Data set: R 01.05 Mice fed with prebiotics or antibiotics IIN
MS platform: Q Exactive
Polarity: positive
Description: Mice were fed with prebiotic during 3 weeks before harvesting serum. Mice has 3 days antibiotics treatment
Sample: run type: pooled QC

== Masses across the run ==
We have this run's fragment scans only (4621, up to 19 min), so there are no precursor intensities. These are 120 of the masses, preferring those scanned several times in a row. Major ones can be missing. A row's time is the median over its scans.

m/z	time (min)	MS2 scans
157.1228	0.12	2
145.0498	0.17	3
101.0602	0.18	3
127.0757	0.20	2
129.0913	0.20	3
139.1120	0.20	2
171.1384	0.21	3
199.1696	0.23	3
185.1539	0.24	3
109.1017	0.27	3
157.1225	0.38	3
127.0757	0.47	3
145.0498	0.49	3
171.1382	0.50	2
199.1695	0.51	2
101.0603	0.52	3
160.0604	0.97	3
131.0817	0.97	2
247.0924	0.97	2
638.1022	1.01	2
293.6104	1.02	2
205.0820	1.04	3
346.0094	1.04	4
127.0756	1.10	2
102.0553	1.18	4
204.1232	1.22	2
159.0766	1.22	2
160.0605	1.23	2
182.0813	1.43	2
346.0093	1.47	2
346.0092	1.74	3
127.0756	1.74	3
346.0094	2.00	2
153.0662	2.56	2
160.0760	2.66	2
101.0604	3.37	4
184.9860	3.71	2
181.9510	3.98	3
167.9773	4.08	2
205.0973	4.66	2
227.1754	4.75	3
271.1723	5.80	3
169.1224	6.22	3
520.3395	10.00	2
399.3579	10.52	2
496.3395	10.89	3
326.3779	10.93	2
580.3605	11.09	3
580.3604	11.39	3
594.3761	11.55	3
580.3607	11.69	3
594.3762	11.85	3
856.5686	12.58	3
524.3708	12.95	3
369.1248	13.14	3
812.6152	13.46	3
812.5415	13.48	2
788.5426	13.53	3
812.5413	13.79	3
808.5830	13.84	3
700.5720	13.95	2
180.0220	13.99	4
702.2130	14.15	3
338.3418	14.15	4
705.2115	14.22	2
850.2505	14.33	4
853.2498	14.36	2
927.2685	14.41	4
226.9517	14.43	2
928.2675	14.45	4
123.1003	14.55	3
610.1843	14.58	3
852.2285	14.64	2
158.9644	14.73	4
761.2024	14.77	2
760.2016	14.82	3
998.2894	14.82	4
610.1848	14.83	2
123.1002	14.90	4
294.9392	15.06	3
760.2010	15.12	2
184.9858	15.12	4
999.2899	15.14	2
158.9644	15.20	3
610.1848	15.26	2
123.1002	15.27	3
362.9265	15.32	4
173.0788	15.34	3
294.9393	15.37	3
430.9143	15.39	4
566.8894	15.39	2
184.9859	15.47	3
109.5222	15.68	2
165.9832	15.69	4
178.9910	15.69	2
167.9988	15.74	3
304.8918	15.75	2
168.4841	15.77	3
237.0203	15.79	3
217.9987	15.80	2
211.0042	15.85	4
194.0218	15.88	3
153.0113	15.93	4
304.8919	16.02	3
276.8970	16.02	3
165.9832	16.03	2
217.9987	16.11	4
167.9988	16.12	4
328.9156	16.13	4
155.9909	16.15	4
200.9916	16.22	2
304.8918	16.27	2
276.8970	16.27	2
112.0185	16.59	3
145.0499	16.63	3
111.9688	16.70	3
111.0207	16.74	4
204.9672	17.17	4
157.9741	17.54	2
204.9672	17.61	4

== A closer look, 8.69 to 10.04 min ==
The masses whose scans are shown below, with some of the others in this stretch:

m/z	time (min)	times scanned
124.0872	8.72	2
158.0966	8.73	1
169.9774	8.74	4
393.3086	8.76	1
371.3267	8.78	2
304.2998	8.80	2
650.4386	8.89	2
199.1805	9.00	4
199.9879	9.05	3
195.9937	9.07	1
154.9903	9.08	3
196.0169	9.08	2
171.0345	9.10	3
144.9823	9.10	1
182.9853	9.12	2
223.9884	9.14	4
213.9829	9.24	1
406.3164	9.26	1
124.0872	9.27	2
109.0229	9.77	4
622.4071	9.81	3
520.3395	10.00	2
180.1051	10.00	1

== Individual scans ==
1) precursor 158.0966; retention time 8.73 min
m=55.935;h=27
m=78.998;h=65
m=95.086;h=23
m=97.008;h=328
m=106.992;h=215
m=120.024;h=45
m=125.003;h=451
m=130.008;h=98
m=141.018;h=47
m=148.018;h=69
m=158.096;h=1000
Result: Ion formula probably C11H12N+. May be an in-source fragment.

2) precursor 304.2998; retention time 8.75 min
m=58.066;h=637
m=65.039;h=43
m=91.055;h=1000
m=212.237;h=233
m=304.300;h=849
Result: Benzododecinium, CCCCCCCCCCCC[N+](C)(C)Cc1ccccc1 or a close isomer (C21H38N, [M]+). (p = 0.97). Class: Benzene and substituted derivatives.
Peak formulas, by exact mass:
58.066 C3H8N+
65.039 C5H5+
91.055 C7H7+
212.237 C14H30N+ (C7H8 lost)
304.300 precursor

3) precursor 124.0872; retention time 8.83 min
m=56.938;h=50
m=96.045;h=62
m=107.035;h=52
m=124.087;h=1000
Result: Ion formula probably C6H10N3+.

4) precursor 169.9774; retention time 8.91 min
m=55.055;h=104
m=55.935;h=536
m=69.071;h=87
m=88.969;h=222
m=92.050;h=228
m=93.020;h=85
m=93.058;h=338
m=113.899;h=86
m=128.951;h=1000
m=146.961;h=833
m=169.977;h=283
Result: Likely inorganic or metal-containing ion. (p = 0.80)

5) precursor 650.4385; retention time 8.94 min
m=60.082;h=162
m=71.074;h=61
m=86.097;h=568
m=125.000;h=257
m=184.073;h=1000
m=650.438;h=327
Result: Likely the lipid PC 25:1;O (C33H65NO9P, [M]+). (p = 0.70).
Peak formulas, by exact mass:
60.082 C3H10N+
86.097 C5H12N+
125.000 C2H6O4P+
184.073 C5H15NO4P+
650.438 precursor

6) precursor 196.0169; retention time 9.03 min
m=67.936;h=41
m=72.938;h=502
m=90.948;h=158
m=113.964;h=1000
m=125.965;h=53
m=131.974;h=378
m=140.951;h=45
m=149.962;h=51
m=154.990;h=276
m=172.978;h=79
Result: Likely inorganic or metal-containing ion. (p = 0.80)

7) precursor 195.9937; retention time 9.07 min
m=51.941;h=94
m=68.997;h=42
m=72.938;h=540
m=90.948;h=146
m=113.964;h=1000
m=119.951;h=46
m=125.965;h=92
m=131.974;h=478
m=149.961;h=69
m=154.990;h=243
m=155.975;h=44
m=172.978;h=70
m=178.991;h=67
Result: Likely inorganic or metal-containing ion. (p = 0.80)

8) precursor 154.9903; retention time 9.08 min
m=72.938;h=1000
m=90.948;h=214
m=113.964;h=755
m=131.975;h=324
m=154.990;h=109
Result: Likely inorganic or metal-containing ion. (p = 0.80)

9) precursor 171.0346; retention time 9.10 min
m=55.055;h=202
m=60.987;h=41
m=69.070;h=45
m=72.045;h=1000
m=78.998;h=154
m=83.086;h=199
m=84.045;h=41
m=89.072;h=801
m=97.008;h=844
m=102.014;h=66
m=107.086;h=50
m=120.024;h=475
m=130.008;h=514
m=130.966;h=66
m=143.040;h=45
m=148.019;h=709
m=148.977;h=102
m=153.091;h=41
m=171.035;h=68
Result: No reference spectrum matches. No confident formula.

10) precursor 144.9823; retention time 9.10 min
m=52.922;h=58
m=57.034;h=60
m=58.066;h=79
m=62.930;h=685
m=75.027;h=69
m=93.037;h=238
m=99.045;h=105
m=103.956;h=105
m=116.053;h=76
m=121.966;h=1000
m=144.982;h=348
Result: Likely inorganic or metal-containing ion. (p = 0.80)

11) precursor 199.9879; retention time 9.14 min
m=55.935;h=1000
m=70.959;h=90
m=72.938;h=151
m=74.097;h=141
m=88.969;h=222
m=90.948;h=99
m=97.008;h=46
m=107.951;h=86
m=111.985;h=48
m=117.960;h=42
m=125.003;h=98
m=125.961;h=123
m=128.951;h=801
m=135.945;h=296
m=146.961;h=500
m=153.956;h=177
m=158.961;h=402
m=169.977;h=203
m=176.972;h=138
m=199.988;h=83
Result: Likely inorganic or metal-containing ion. (p = 0.80)

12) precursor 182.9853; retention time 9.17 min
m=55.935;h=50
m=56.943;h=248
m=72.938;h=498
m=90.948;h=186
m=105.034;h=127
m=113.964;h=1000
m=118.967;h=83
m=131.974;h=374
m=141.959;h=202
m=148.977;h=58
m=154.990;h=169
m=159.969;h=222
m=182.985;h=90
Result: Likely inorganic or metal-containing ion. (p = 0.80)

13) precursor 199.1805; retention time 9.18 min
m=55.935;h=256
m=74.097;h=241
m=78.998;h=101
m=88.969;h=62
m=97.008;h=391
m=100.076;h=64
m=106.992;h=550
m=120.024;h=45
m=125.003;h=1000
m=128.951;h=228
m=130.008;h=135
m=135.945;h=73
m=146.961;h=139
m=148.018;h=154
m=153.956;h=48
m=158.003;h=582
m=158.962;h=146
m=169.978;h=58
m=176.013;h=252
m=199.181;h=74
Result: Ion formula probably C11H23N2O+. Some main peaks are unassigned, so the spectrum may be mixed.

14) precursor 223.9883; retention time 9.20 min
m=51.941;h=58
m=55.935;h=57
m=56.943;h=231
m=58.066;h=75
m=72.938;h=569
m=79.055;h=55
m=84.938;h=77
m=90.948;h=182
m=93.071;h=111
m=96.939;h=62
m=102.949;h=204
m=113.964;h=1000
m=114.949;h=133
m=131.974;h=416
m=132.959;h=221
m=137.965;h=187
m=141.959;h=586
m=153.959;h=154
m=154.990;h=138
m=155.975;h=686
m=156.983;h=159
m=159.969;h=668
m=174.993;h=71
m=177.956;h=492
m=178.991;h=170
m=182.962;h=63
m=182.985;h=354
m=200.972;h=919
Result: Likely inorganic or metal-containing ion. (p = 0.80)

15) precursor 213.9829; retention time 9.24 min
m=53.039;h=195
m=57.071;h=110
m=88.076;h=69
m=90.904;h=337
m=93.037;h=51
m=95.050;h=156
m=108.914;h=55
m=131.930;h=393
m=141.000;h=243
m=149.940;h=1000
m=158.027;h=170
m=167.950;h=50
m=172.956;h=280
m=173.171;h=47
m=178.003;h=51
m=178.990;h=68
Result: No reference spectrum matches. No confident formula.

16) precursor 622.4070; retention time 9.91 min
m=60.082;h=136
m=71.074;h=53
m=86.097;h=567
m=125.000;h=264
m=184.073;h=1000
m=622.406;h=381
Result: The ion is C31H61NO9P+. (p = 0.98).
Peak formulas, by exact mass:
60.082 C3H10N+
86.097 C5H12N+
125.000 C2H6O4P+
184.073 C5H15NO4P+
622.406 precursor

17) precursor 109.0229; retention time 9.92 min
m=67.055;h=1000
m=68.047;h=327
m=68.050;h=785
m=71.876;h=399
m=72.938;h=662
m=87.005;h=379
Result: Likely inorganic or metal-containing ion. A better scan would help confirm this. (p = 0.78)

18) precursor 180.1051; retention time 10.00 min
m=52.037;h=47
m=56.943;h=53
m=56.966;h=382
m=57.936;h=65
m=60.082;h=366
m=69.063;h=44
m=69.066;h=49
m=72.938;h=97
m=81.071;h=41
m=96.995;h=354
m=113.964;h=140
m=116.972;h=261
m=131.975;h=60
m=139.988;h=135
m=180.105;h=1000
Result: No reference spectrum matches. No confident formula.

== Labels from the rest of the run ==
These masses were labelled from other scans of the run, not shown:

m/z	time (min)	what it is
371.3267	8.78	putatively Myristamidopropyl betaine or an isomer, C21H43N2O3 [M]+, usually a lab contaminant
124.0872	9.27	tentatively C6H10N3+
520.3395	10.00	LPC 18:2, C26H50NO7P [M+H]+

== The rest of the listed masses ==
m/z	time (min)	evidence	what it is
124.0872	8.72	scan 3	tentatively C6H10N3+
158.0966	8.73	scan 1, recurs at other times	tentatively C11H12N+ (perhaps background, or a peak's tail)
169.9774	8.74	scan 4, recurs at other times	probably an inorganic or metal-containing ion (perhaps background, or a peak's tail)
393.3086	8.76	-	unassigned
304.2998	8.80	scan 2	Benzododecinium or an isomer, C21H38N [M]+, usually a lab contaminant
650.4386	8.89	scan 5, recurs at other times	likely PC 25:1;O, C33H65NO9P [M]+ (perhaps background, or a peak's tail)
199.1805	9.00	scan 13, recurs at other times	tentatively C11H23N2O+ (the spectrum may be mixed) (perhaps background, or a peak's tail)
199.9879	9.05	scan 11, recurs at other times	probably an inorganic or metal-containing ion (perhaps background, or a peak's tail)
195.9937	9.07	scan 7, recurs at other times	probably an inorganic or metal-containing ion (perhaps background, or a peak's tail)
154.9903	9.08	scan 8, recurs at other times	probably an inorganic or metal-containing ion (perhaps background, or a peak's tail)
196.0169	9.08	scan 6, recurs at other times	probably an inorganic or metal-containing ion (perhaps background, or a peak's tail)
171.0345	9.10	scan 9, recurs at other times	unassigned (perhaps background, or a peak's tail)
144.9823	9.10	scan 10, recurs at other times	probably an inorganic or metal-containing ion (perhaps background, or a peak's tail)
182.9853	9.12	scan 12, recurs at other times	probably an inorganic or metal-containing ion (perhaps background, or a peak's tail)
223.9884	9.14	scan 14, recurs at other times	probably an inorganic or metal-containing ion (perhaps background, or a peak's tail)
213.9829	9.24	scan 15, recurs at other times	unassigned (perhaps background, or a peak's tail)
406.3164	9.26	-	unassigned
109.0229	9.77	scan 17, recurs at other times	probably an inorganic or metal-containing ion (perhaps background, or a peak's tail)
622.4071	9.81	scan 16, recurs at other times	C31H61NO9P+ (perhaps background, or a peak's tail)
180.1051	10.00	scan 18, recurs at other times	unassigned (perhaps background, or a peak's tail)